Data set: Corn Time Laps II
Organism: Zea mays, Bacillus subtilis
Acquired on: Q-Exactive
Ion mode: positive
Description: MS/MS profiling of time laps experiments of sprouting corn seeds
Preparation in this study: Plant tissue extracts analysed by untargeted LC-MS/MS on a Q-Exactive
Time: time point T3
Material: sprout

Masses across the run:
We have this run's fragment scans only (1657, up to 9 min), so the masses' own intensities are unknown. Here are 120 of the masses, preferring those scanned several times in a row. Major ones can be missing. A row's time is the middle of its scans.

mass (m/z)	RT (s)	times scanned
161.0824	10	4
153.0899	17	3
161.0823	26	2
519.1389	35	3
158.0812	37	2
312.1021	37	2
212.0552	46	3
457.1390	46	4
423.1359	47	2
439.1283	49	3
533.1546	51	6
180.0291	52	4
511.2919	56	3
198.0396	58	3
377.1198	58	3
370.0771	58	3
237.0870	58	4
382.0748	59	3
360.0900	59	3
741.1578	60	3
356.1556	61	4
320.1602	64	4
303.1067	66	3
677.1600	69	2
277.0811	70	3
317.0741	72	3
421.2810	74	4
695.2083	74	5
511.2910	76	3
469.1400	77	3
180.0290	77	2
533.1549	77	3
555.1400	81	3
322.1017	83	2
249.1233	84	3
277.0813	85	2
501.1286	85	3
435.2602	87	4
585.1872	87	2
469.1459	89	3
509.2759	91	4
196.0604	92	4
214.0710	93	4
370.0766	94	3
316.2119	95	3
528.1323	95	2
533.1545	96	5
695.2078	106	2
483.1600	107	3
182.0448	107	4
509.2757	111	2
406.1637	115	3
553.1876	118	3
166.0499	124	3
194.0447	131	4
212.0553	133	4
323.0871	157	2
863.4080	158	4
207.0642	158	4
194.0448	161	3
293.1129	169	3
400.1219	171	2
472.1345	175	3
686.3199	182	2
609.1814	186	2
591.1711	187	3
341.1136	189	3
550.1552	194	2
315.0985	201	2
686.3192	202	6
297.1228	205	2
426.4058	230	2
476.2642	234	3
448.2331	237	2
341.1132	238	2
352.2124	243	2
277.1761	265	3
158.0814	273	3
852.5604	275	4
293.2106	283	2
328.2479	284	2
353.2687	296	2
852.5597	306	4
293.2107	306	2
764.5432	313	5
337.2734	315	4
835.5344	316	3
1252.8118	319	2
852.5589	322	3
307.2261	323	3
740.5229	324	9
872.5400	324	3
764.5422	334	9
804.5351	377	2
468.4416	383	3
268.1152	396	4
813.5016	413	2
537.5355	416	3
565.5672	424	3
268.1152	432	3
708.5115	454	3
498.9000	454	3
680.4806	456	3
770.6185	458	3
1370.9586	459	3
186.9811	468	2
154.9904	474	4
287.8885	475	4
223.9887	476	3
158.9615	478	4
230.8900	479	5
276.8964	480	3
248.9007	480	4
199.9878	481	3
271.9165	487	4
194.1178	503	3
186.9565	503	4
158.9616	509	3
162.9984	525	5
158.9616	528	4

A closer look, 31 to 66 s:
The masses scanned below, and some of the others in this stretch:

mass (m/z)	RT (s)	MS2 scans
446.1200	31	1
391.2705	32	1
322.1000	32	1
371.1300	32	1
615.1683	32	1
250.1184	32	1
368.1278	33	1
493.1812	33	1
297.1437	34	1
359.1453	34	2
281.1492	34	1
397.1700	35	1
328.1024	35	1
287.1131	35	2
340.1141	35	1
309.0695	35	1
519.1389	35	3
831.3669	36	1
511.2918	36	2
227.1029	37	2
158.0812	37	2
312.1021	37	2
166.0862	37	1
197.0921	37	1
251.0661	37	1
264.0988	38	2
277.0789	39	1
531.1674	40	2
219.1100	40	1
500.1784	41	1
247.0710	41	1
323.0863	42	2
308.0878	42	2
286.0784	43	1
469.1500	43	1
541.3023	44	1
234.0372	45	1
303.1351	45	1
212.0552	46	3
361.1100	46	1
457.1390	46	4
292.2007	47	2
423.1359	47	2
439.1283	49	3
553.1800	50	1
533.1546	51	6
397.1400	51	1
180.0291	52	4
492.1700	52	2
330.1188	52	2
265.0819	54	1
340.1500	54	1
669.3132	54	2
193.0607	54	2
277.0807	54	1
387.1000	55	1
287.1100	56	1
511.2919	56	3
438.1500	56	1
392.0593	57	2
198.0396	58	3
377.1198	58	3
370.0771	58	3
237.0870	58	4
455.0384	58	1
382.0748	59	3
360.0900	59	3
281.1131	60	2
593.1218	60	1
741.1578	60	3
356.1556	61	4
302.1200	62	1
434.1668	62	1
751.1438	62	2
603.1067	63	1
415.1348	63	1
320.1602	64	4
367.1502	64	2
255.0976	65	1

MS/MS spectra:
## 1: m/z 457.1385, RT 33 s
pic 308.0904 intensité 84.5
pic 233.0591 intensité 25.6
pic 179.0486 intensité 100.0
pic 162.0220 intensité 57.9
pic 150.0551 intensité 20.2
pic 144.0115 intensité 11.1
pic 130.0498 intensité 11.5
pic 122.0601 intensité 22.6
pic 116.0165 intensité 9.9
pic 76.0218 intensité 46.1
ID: C18H25N4O8S+; most likely C18H24N4O8S as [M+H]+. No structure assigned. Confidence 0.96.
Annotated peaks:
- 308.0904 C10H18N3O6S+
- 162.0220 C5H8NO3S+
- 150.0551 C8H8NO2+
- 144.0115 C5H6NO2S+
- 130.0498 C5H8NO3+
- 122.0601 C7H8NO+
- 116.0165 C4H6NOS+
- 76.0218 C2H6NS+

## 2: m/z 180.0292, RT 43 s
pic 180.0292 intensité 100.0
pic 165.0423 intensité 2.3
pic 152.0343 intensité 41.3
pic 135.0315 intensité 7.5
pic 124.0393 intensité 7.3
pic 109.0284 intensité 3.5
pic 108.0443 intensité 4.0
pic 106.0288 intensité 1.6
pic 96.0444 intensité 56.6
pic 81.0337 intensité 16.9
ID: The ion is C8H6NO4+. Confidence 0.99.
Annotated peaks:
- 180.0292 C8H6NO4+ (precursor)
- 152.0343 C7H6NO3+ (loss of CO)
- 135.0315 C7H5NO2+•
- 124.0393 C6H6NO2+ (loss of C2O2)
- 109.0284 C6H5O2+ (loss of C2HNO2)
- 108.0443 C6H6NO+ (loss of C2O3)
- 96.0444 C5H6NO+ (loss of C3O3)
- 81.0337 C5H5O+ (loss of C3HNO3)
Ranked candidates for C8H5NO4 [M+H]+:
- 28% 7-hydroxy-4H-1,4-benzoxazine-2,3-dione, O=c1[nH]c2ccc(O)cc2oc1=O
- 72% none of these

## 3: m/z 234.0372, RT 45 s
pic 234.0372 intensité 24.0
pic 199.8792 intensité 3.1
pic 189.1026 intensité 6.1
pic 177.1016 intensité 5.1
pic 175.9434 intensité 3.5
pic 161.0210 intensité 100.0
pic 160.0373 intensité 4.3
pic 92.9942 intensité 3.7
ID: [M+Na]+ of C9H9NO5; best candidate, uncertain: DIMBOA, COc1ccc2c(c1)OC(O)C(=O)N2O. Another ion of the same compound would help confirm this. Confidence 0.70.
Annotated peaks:
- 234.0372 C9H9NNaO5+ (precursor)
- 161.0210 C7H6NaO3+ (loss of C2H3NO2)
- 160.0373 C7H7NNaO2+ (loss of C2H2O3)

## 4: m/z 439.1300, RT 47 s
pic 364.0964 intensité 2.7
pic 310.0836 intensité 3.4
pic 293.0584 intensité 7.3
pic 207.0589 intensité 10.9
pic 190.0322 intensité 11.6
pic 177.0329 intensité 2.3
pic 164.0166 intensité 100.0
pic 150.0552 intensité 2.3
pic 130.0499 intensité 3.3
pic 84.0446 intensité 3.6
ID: C18H23N4O7S+; most likely C18H22N4O7S as [M+H]+. No structure assigned. Confidence 0.99.
Annotated peaks:
- 293.0584 C13H13N2O4S+
- 207.0589 C10H11N2OS+
- 190.0322 C10H8NOS+
- 164.0166 C8H6NOS+

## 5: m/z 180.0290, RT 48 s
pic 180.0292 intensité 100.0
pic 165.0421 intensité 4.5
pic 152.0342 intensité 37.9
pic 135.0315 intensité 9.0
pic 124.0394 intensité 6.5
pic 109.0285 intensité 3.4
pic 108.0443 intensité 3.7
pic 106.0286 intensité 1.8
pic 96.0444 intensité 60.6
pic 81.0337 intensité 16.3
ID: The ion is C8H6NO4+. Confidence 0.99.
Annotated peaks:
- 180.0292 C8H6NO4+ (precursor)
- 152.0342 C7H6NO3+ (loss of CO)
- 135.0315 C7H5NO2+•
- 124.0394 C6H6NO2+ (loss of C2O2)
- 109.0285 C6H5O2+ (loss of C2HNO2)
- 108.0443 C6H6NO+ (loss of C2O3)
- 96.0444 C5H6NO+ (loss of C3O3)
- 81.0337 C5H5O+ (loss of C3HNO3)

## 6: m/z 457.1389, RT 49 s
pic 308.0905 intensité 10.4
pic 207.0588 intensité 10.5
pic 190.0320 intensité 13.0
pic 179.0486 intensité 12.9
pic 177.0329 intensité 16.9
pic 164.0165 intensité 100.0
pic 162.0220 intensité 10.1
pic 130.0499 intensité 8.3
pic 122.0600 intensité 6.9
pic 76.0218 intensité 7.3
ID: Ion formula probably C18H25N4O8S+. Confidence 0.68.
Annotated peaks:
- 308.0905 C10H18N3O6S+
- 207.0588 C10H11N2OS+
- 190.0320 C10H8NOS+
- 164.0165 C8H6NOS+
- 162.0220 C5H8NO3S+
- 130.0499 C5H8NO3+
- 122.0600 C7H8NO+
- 76.0218 C2H6NS+
Ranked candidates for C18H24N4O8S [M+H]+:
- 5% NC(CCC(=O)NC(CSC(Cc1ccc(O)cc1)=NO)C(=O)NCC(=O)O)C(=O)O
- 5% NC(CCC(=O)NC(CSC(O)CC(=O)c1cccnc1)C(=O)NCC(=O)O)C(=O)O (in silico)
- 90% none of these

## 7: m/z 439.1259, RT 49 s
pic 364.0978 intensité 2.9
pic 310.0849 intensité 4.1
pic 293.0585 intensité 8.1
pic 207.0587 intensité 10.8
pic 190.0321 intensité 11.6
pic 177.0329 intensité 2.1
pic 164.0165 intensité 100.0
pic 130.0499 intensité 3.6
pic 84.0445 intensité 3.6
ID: C18H23N4O7S+; most likely C18H22N4O7S as [M+H]+. No structure assigned. Confidence 0.99. Likely class: Carboxylic acids and derivatives.
Annotated peaks:
- 310.0849 C13H16N3O4S+
- 293.0585 C13H13N2O4S+
- 207.0587 C10H11N2OS+
- 190.0321 C10H8NOS+
- 164.0165 C8H6NOS+

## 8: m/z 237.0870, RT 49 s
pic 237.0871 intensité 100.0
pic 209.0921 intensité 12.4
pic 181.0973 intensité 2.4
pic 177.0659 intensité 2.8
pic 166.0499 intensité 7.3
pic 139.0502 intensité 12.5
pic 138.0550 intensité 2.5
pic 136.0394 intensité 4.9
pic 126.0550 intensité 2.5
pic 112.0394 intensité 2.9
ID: The ion is C11H13N2O4+. Confidence 0.99.
Annotated peaks:
- 237.0871 C11H13N2O4+ (precursor)
- 209.0921 C10H13N2O3+ (loss of CO)
- 181.0973 C9H13N2O2+ (loss of C2O2)
- 177.0659 C9H9N2O2+ (loss of C2H4O2)
- 166.0499 C8H8NO3+ (loss of C3H5NO)
- 139.0502 C6H7N2O2+ (loss of C5H6O2)
- 138.0550 C7H8NO2+ (loss of C4H5NO2)
- 136.0394 C7H6NO2+
- 126.0550 C6H8NO2+
- 112.0394 C5H6NO2+

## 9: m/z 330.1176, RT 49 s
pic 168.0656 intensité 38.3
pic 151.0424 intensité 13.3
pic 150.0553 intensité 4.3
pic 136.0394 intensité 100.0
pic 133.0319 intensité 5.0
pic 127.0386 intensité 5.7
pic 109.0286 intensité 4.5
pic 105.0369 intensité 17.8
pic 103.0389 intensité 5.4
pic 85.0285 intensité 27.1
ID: C14H20NO8+; most likely C14H19NO8 as [M+H]+. No structure assigned. Confidence 0.96.
Annotated peaks:
- 168.0656 C8H10NO3+
- 150.0553 C8H8NO2+
- 136.0394 C7H6NO2+
- 127.0386 C6H7O3+
- 109.0286 C6H5O2+
- 103.0389 C4H7O3+
- 85.0285 C4H5O2+
Ranked candidates for C14H19NO8 [M+H]+:
- 15% COC(=O)c1cccc(OC2OC(CO)C(O)C(O)C2O)c1N (in silico)
- 9% COC(=O)c1cc(N)ccc1OC1OC(CO)C(O)C(O)C1O
- 76% none of these

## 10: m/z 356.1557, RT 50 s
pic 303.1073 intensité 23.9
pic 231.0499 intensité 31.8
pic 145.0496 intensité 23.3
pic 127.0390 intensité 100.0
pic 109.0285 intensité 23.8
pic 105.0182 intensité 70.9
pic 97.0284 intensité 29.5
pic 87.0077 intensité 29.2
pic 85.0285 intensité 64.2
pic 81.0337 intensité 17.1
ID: C13H26NO10+; most likely C13H22O10 as [M+NH4]+. No structure assigned. Confidence 1.00.
Annotated peaks:
- 303.1073 C13H19O8+ (loss of 2 H2O + NH3)
- 145.0496 C6H9O4+
- 127.0390 C6H7O3+
- 109.0285 C6H5O2+
- 105.0182 C3H5O4+
- 97.0284 C5H5O2+
- 87.0077 C3H3O3+
- 85.0285 C4H5O2+
- 81.0337 C5H5O+

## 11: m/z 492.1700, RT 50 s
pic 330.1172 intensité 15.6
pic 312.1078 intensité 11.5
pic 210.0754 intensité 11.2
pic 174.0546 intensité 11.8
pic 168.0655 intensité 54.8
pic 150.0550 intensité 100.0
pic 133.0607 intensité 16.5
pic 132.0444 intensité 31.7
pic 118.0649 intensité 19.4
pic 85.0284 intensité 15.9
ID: C20H30NO13+; most likely C20H29NO13 as [M+H]+. No structure assigned. Confidence 0.93.
Annotated peaks:
- 330.1172 C14H20NO8+
- 312.1078 C14H18NO7+
- 210.0754 C10H12NO4+
- 174.0546 C10H8NO2+
- 168.0655 C8H10NO3+
- 150.0550 C8H8NO2+
- 132.0444 C8H6NO+
- 118.0649 C8H8N+
- 85.0284 C4H5O2+

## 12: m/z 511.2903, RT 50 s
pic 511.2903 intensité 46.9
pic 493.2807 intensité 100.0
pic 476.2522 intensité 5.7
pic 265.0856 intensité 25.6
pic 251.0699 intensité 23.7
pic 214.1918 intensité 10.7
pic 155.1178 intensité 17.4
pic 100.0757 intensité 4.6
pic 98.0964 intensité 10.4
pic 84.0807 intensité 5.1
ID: C28H39N4O5+; most likely C28H38N4O5 as [M+H]+. No structure assigned. Confidence 0.96.
Annotated peaks:
- 511.2903 C28H39N4O5+ (precursor)
- 493.2807 C28H37N4O4+ (loss of H2O)
- 476.2522 C28H34N3O4+ (loss of H2O + NH3)
- 265.0856 C17H13O3+
- 251.0699 C16H11O3+
- 214.1918 C11H24N3O+
- 155.1178 C8H15N2O+
- 100.0757 C5H10NO+
- 98.0964 C6H12N+
- 84.0807 C5H10N+

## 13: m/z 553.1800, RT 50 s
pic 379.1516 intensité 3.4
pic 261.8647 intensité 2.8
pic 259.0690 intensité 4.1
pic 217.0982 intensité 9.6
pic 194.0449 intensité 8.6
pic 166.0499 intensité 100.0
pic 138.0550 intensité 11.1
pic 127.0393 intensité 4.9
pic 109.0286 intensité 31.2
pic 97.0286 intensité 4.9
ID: By mass alone: 138.0550 C7H8NO2+, 109.0286 C6H5O2+. No formula scored well. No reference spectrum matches.

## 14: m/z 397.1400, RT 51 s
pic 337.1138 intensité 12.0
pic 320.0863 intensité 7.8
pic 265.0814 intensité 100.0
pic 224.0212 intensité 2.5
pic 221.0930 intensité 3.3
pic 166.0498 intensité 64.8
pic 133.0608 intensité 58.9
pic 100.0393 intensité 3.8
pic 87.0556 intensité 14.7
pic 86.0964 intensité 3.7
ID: Tentative formulas, best first: C21H21N2O6+ 0.57. The first would be C21H20N2O6 as [M+H]+. Assuming C21H21N2O6+: assigned ions: 265.0814 C12H13N2O5+, 166.0498 C8H8NO3+, 133.0608 C4H9N2O3+, 87.0556 C3H7N2O+. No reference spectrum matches.

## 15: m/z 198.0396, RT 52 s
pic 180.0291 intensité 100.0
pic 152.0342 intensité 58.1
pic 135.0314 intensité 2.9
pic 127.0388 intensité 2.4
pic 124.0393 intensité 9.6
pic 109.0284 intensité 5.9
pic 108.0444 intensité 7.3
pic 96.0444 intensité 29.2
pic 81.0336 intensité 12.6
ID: The ion is C8H8NO5+. Confidence 1.00.
Annotated peaks:
- 180.0291 C8H6NO4+ (loss of H2O)
- 152.0342 C7H6NO3+ (loss of CH2O2)
- 124.0393 C6H6NO2+ (loss of C2H2O3)
- 109.0284 C6H5O2+ (loss of C2H3NO3)
- 108.0444 C6H6NO+ (loss of C2H2O4)
- 96.0444 C5H6NO+
- 81.0336 C5H5O+

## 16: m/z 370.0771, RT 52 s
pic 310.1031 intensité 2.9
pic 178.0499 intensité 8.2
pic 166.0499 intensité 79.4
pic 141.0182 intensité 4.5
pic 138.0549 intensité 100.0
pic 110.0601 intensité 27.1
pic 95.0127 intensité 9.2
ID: The ion is C15H16NO10+. Confidence 0.97.
Annotated peaks:
- 178.0499 C9H8NO3+
- 166.0499 C8H8NO3+
- 141.0182 C6H5O4+
- 138.0549 C7H8NO2+
- 110.0601 C6H8NO+
- 95.0127 C5H3O2+

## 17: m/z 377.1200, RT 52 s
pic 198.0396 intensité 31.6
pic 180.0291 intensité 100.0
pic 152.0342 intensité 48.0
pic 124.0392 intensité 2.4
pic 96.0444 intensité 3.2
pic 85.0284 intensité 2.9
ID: C14H21N2O10+; most likely C14H17NO10 as [M+NH4]+. No structure assigned. Confidence 0.91.
Annotated peaks:
- 198.0396 C8H8NO5+
- 180.0291 C8H6NO4+
- 152.0342 C7H6NO3+
Ranked candidates for C14H17NO10 [M+NH4]+:
- 38% TRIBOA-glucoside, O=C1C(OC2OC(CO)C(O)C(O)C2O)Oc2cc(O)ccc2N1O
- 3% Triglochinin, N#CC(OC1OC(CO)C(O)C(O)C1O)=C(C=CC(=O)O)CC(=O)O
- 59% none of these

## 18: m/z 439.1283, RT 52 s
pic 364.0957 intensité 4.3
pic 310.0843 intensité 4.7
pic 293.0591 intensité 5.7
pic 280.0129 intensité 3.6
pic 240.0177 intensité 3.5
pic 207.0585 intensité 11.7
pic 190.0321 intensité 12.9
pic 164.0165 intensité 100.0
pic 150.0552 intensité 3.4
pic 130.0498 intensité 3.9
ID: C18H23N4O7S+; most likely C18H22N4O7S as [M+H]+. No structure assigned. Confidence 0.99.
Annotated peaks:
- 364.0957 C16H18N3O5S+ (loss of C2H5NO2)
- 310.0843 C13H16N3O4S+
- 293.0591 C13H13N2O4S+
- 207.0585 C10H11N2OS+
- 190.0321 C10H8NOS+
- 164.0165 C8H6NOS+

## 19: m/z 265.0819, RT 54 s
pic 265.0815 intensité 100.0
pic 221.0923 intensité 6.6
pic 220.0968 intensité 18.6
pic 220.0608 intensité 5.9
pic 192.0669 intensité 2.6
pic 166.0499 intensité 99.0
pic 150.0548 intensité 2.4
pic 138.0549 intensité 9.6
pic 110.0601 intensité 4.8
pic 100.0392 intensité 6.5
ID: Ion formula probably C12H13N2O5+. Confidence 0.84.
Annotated peaks:
- 265.0815 C12H13N2O5+ (precursor)
- 221.0923 C11H13N2O3+ (loss of CO2)
- 220.0608 C11H10NO4+ (loss of CH3NO)
- 166.0499 C8H8NO3+ (loss of C4H5NO2)
- 138.0549 C7H8NO2+
- 110.0601 C6H8NO+
- 100.0392 C4H6NO2+

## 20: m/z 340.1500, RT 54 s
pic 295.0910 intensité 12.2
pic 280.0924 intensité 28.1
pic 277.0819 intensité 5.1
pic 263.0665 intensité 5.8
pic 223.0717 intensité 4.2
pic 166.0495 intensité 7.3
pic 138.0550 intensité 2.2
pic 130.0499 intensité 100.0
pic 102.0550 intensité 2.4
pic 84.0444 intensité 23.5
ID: The ion is C15H22N3O6+. Confidence 0.97.
Annotated peaks:
- 280.0924 C12H14N3O5+ (loss of C3H8O)
- 277.0819 C13H13N2O5+
- 263.0665 C12H11N2O5+
- 223.0717 C10H11N2O4+
- 166.0495 C8H8NO3+
- 130.0499 C5H8NO3+
- 84.0444 C4H6NO+

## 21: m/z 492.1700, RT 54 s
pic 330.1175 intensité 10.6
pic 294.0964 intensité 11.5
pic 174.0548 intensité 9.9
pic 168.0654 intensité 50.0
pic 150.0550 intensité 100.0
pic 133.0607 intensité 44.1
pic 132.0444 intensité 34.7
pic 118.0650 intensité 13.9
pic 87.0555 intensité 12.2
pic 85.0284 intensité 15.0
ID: C20H30NO13+; most likely C20H29NO13 as [M+H]+. No structure assigned. Confidence 0.92.
Annotated peaks:
- 330.1175 C14H20NO8+
- 294.0964 C14H16NO6+
- 174.0548 C10H8NO2+
- 168.0654 C8H10NO3+
- 150.0550 C8H8NO2+
- 132.0444 C8H6NO+
- 118.0650 C8H8N+
- 85.0284 C4H5O2+

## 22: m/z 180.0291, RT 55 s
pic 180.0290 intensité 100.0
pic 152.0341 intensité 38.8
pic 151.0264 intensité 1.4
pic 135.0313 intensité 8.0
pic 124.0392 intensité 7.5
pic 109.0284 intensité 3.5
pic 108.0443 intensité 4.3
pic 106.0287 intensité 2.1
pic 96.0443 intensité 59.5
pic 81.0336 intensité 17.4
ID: The ion is C8H6NO4+. Confidence 0.99.
Annotated peaks:
- 180.0290 C8H6NO4+ (precursor)
- 152.0341 C7H6NO3+ (loss of CO)
- 135.0313 C7H5NO2+•
- 124.0392 C6H6NO2+ (loss of C2O2)
- 109.0284 C6H5O2+ (loss of C2HNO2)
- 108.0443 C6H6NO+ (loss of C2O3)
- 96.0443 C5H6NO+ (loss of C3O3)
- 81.0336 C5H5O+ (loss of C3HNO3)
Ranked candidates for C8H5NO4 [M+H]+:
- 28% 7-hydroxy-4H-1,4-benzoxazine-2,3-dione, O=c1[nH]c2ccc(O)cc2oc1=O
- 72% none of these

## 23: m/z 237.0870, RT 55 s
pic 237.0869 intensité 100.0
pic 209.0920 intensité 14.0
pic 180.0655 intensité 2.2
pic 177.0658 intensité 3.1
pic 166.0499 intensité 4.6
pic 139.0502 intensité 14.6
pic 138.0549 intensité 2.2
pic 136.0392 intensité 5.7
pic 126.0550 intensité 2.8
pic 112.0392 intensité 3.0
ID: The ion is C11H13N2O4+. Confidence 0.99.
Annotated peaks:
- 237.0869 C11H13N2O4+ (precursor)
- 209.0920 C10H13N2O3+ (loss of CO)
- 180.0655 C9H10NO3+ (loss of C2H3NO)
- 177.0658 C9H9N2O2+ (loss of C2H4O2)
- 166.0499 C8H8NO3+ (loss of C3H5NO)
- 139.0502 C6H7N2O2+ (loss of C5H6O2)
- 138.0549 C7H8NO2+ (loss of C4H5NO2)
- 136.0392 C7H6NO2+
- 126.0550 C6H8NO2+
- 112.0392 C5H6NO2+

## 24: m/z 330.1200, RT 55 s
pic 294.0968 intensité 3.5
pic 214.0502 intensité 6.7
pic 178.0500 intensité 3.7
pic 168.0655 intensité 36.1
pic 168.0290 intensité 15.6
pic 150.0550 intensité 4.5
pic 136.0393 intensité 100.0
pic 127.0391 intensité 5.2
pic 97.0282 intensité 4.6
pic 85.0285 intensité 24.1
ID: C14H20NO8+; most likely C14H19NO8 as [M+H]+. No structure assigned. Confidence 0.97.
Annotated peaks:
- 214.0502 C12H8NO3+
- 168.0655 C8H10NO3+
- 168.0290 C7H6NO4+
- 150.0550 C8H8NO2+
- 136.0393 C7H6NO2+
- 127.0391 C6H7O3+
- 97.0282 C5H5O2+
- 85.0285 C4H5O2+
Ranked candidates for C14H19NO8 [M+H]+:
- 15% COC(=O)c1cccc(OC2OC(CO)C(O)C(O)C2O)c1N (in silico)
- 9% COC(=O)c1cc(N)ccc1OC1OC(CO)C(O)C(O)C1O
- 76% none of these

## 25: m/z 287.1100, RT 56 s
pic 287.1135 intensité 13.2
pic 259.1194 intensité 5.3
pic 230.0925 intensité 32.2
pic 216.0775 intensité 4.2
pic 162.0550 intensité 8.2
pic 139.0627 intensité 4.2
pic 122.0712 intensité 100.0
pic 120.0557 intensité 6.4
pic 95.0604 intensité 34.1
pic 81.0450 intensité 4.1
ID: By mass alone: 122.0712 C6H8N3+, 120.0557 C6H6N3+, 95.0604 C5H7N2+. No formula scored well. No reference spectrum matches.

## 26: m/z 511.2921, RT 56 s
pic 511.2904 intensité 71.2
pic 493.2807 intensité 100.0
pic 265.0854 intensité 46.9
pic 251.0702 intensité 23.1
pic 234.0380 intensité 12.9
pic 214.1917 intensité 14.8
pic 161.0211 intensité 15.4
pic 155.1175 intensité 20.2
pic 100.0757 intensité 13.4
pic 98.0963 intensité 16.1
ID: C28H39N4O5+; most likely C28H38N4O5 as [M+H]+. No structure assigned. Confidence 0.94.
Annotated peaks:
- 511.2904 C28H39N4O5+ (precursor)
- 493.2807 C28H37N4O4+ (loss of H2O)
- 265.0854 C17H13O3+
- 251.0702 C16H11O3+
- 234.0380 C9H6N4O4+•
- 214.1917 C11H24N3O+
- 155.1175 C8H15N2O+
- 100.0757 C5H10NO+
- 98.0963 C6H12N+

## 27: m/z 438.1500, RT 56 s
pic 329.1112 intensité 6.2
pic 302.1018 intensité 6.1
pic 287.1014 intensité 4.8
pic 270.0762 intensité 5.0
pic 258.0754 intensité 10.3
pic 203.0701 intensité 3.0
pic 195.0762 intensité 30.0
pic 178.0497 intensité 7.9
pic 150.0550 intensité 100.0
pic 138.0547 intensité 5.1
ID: Tentative formulas, best first: C19H24N3O9+ 0.48. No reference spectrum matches.

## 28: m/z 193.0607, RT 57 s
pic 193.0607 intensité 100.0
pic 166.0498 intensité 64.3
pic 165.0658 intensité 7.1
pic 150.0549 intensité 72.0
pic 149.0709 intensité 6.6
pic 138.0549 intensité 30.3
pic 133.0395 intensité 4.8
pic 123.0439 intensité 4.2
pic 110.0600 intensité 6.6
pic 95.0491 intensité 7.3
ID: C9H9N2O3+; most likely C9H8N2O3 as [M+H]+. No structure assigned. Confidence 0.86.
Annotated peaks:
- 193.0607 C9H9N2O3+ (precursor)
- 166.0498 C8H8NO3+ (loss of HCN)
- 165.0658 C8H9N2O2+ (loss of CO)
- 150.0549 C8H8NO2+ (loss of HNCO)
- 149.0709 C8H9N2O+ (loss of CO2)
- 138.0549 C7H8NO2+ (loss of C2HNO)
- 133.0395 C7H5N2O+ (loss of C2H4O2)
- 123.0439 C7H7O2+ (loss of C2H2N2O)
- 110.0600 C6H8NO+ (loss of C3HNO2)
- 95.0491 C6H7O+ (loss of C3H2N2O2)

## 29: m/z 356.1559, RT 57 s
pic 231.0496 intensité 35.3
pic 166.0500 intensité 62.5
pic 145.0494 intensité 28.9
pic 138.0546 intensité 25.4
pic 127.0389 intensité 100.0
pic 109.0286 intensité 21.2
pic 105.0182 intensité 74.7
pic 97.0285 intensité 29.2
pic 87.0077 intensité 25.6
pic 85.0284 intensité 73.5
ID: The ion is C13H26NO10+. Confidence 1.00.
Annotated peaks:
- 166.0500 C8H8NO3+
- 145.0494 C6H9O4+
- 127.0389 C6H7O3+
- 109.0286 C6H5O2+
- 105.0182 C3H5O4+
- 97.0285 C5H5O2+
- 87.0077 C3H3O3+
- 85.0284 C4H5O2+

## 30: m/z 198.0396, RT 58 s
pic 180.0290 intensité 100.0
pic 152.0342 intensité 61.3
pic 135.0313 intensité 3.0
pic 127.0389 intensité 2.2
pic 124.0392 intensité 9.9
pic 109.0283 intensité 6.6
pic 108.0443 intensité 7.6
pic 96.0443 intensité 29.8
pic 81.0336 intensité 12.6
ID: The ion is C8H8NO5+. Confidence 1.00.
Annotated peaks:
- 180.0290 C8H6NO4+ (loss of H2O)
- 152.0342 C7H6NO3+ (loss of CH2O2)
- 124.0392 C6H6NO2+ (loss of C2H2O3)
- 109.0283 C6H5O2+ (loss of C2H3NO3)
- 108.0443 C6H6NO+ (loss of C2H2O4)
- 96.0443 C5H6NO+
- 81.0336 C5H5O+

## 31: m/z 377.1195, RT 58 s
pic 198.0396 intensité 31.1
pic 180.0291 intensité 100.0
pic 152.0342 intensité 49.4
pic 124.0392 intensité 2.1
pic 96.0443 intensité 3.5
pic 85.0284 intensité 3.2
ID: C14H21N2O10+; most likely C14H17NO10 as [M+NH4]+. No structure assigned. Confidence 0.91.
Annotated peaks:
- 198.0396 C8H8NO5+
- 180.0291 C8H6NO4+
- 152.0342 C7H6NO3+
Ranked candidates for C14H17NO10 [M+NH4]+:
- 38% TRIBOA-glucoside, O=C1C(OC2OC(CO)C(O)C(O)C2O)Oc2cc(O)ccc2N1O
- 3% Triglochinin, N#CC(OC1OC(CO)C(O)C(O)C1O)=C(C=CC(=O)O)CC(=O)O
- 59% none of these

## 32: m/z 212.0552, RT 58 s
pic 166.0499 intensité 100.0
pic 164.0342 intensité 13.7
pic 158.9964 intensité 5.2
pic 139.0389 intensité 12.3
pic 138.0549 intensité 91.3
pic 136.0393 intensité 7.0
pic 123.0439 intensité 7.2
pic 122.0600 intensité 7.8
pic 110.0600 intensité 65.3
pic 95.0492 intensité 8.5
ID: This mass peaks at the same time as that of scan 3, and the two masses fit one molecule, C9H9NO5, as [M+Na]+ there and [M+H]+ here. Likely DIMBOA, COc1ccc2c(c1)OC(O)C(=O)N2O (C9H9NO5, [M+H]+). Confidence 0.78.
Annotated peaks:
- 166.0499 C8H8NO3+ (loss of CH2O2)
- 164.0342 C8H6NO3+ (loss of CH4O2)
- 139.0389 C7H7O3+ (loss of C2H3NO2)
- 138.0549 C7H8NO2+ (loss of C2H2O3)
- 136.0393 C7H6NO2+ (loss of C2H4O3)
- 123.0439 C7H7O2+ (loss of C2H3NO3)
- 122.0600 C7H8NO+ (loss of C2H2O4)
- 110.0600 C6H8NO+
- 95.0492 C6H7O+
Ranked candidates for C9H9NO5 [M+H]+:
- 78% DIMBOA, COc1ccc2c(c1)OC(O)C(=O)N2O
- 22% none of these

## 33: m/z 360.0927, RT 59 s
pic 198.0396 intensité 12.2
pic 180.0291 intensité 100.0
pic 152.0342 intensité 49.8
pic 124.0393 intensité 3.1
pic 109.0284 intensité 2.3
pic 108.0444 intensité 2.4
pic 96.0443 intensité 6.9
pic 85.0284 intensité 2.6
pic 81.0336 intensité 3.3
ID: The ion is C14H18NO10+. Confidence 1.00.
Annotated peaks:
- 198.0396 C8H8NO5+
- 180.0291 C8H6NO4+
- 152.0342 C7H6NO3+
- 96.0443 C5H6NO+

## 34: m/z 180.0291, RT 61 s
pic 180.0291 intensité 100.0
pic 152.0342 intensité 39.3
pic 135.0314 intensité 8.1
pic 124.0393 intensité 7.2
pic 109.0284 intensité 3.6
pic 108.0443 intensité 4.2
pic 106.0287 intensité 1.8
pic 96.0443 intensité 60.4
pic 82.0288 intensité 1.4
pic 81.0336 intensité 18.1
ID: The ion is C8H6NO4+. Confidence 0.99.
Annotated peaks:
- 180.0291 C8H6NO4+ (precursor)
- 152.0342 C7H6NO3+ (loss of CO)
- 135.0314 C7H5NO2+•
- 124.0393 C6H6NO2+ (loss of C2O2)
- 109.0284 C6H5O2+ (loss of C2HNO2)
- 108.0443 C6H6NO+ (loss of C2O3)
- 96.0443 C5H6NO+ (loss of C3O3)
- 81.0336 C5H5O+ (loss of C3HNO3)
Ranked candidates for C8H5NO4 [M+H]+:
- 28% 7-hydroxy-4H-1,4-benzoxazine-2,3-dione, O=c1[nH]c2ccc(O)cc2oc1=O
- 72% none of these

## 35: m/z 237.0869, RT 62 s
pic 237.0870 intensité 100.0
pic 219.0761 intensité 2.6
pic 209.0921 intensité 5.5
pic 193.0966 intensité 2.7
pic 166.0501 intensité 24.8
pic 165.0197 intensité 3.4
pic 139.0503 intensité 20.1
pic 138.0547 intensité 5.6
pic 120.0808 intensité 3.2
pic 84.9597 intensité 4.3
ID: The ion is C11H13N2O4+. Confidence 0.99.
Annotated peaks:
- 237.0870 C11H13N2O4+ (precursor)
- 219.0761 C11H11N2O3+ (loss of H2O)
- 209.0921 C10H13N2O3+ (loss of CO)
- 193.0966 C10H13N2O2+ (loss of CO2)
- 166.0501 C8H8NO3+ (loss of C3H5NO)
- 139.0503 C6H7N2O2+ (loss of C5H6O2)
- 138.0547 C7H8NO2+ (loss of C4H5NO2)
- 120.0808 C8H10N+

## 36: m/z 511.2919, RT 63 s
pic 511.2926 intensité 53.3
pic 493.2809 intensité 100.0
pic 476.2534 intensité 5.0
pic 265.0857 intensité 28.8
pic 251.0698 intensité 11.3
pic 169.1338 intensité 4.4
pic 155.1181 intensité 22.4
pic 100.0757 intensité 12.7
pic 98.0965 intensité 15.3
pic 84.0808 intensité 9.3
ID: C28H39N4O5+; most likely C28H38N4O5 as [M+H]+. No structure assigned. Confidence 0.96.
Annotated peaks:
- 511.2926 C28H39N4O5+ (precursor)
- 493.2809 C28H37N4O4+ (loss of H2O)
- 476.2534 C28H34N3O4+ (loss of H2O + NH3)
- 265.0857 C17H13O3+
- 251.0698 C16H11O3+
- 169.1338 C9H17N2O+
- 155.1181 C8H15N2O+
- 100.0757 C5H10NO+
- 98.0965 C6H12N+
- 84.0808 C5H10N+

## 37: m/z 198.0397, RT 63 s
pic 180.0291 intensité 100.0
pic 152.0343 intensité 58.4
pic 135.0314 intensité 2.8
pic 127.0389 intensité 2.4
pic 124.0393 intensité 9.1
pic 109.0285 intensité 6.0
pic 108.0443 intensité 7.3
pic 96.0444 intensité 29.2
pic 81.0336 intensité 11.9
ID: The ion is C8H8NO5+. Confidence 1.00.
Annotated peaks:
- 180.0291 C8H6NO4+ (loss of H2O)
- 152.0343 C7H6NO3+ (loss of CH2O2)
- 124.0393 C6H6NO2+ (loss of C2H2O3)
- 109.0285 C6H5O2+ (loss of C2H3NO3)
- 108.0443 C6H6NO+ (loss of C2H2O4)
- 96.0444 C5H6NO+
- 81.0336 C5H5O+

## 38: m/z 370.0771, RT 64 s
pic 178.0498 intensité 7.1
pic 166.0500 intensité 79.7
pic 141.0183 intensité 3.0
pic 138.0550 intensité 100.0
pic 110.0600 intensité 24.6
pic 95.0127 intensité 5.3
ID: The ion is C15H16NO10+. Confidence 0.97.
Annotated peaks:
- 178.0498 C9H8NO3+
- 166.0500 C8H8NO3+
- 138.0550 C7H8NO2+
- 110.0600 C6H8NO+
- 95.0127 C5H3O2+

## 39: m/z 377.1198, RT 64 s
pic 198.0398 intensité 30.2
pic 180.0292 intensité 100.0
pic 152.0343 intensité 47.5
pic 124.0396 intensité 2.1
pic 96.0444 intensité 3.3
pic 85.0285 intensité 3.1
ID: C14H21N2O10+; most likely C14H17NO10 as [M+NH4]+. No structure assigned. Confidence 0.91.
Annotated peaks:
- 198.0398 C8H8NO5+
- 180.0292 C8H6NO4+
- 152.0343 C7H6NO3+
Ranked candidates for C14H17NO10 [M+NH4]+:
- 38% TRIBOA-glucoside, O=C1C(OC2OC(CO)C(O)C(O)C2O)Oc2cc(O)ccc2N1O
- 3% Triglochinin, N#CC(OC1OC(CO)C(O)C(O)C1O)=C(C=CC(=O)O)CC(=O)O
- 59% none of these

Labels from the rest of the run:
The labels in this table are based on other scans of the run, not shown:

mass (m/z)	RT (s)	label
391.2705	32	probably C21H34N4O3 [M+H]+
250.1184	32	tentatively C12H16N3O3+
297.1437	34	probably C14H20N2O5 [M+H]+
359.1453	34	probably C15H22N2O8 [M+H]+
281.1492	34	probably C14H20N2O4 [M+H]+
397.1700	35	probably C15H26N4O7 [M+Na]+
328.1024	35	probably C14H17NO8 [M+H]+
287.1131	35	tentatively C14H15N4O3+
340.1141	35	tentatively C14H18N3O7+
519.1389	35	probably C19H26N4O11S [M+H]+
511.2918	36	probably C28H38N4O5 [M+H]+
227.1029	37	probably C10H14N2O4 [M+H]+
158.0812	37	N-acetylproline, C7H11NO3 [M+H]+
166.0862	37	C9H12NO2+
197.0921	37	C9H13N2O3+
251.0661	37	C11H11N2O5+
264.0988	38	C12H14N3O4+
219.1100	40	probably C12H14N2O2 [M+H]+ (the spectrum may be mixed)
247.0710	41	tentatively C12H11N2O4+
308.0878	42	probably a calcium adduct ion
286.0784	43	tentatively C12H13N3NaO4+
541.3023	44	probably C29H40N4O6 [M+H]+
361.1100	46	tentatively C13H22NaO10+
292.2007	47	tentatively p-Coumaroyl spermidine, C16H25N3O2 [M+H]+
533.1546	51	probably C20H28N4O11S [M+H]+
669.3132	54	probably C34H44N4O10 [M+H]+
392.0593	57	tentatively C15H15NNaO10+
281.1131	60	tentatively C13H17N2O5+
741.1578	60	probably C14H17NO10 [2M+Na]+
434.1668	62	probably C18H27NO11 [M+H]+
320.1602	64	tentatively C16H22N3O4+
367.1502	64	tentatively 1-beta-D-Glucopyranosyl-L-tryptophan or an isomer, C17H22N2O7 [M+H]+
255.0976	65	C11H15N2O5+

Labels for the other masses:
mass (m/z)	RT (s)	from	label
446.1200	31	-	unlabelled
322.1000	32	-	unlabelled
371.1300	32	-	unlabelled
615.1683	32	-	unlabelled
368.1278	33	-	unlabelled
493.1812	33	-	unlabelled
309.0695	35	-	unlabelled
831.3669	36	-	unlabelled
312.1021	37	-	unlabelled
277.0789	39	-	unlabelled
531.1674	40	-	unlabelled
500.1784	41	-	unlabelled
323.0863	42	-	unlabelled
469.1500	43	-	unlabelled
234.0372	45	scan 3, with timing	probably [M+Na]+ of the molecule that gives 212.0552 (likely DIMBOA)
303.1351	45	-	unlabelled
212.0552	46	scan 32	likely DIMBOA, C9H9NO5 [M+H]+
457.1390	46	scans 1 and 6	probably C18H24N4O8S [M+H]+
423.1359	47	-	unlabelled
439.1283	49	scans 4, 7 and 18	probably C18H22N4O7S [M+H]+
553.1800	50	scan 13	unlabelled
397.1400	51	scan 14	unlabelled
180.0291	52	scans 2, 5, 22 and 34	C8H6NO4+
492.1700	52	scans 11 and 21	probably C20H29NO13 [M+H]+
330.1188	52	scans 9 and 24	probably C14H19NO8 [M+H]+
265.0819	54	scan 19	tentatively C12H13N2O5+
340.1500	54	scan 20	C15H22N3O6+
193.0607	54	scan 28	probably C9H8N2O3 [M+H]+
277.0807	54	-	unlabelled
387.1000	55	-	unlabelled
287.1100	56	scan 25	unlabelled
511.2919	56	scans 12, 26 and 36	probably C28H38N4O5 [M+H]+
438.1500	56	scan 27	unlabelled
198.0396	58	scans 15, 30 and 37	C8H8NO5+
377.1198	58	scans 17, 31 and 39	probably C14H17NO10 [M+NH4]+
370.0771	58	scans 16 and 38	C15H16NO10+
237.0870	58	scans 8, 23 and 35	C11H13N2O4+
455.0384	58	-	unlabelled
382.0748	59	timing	probably [M+Na]+ of the molecule that gives 377.1198 (C14H17NO10)
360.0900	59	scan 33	C14H18NO10+
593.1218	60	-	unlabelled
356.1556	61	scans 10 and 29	probably C13H22O10 [M+NH4]+
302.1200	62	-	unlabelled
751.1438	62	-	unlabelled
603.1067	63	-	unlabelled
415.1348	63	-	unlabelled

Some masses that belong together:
- At 46 s, 2 masses probably come from one molecule, likely DIMBOA (C9H9NO5): 212.0552 [M+H]+ and 234.0372 [M+Na]+.
- At 58 s, 2 masses probably come from one molecule, C14H17NO10: 377.1198 [M+NH4]+ and 382.0748 [M+Na]+.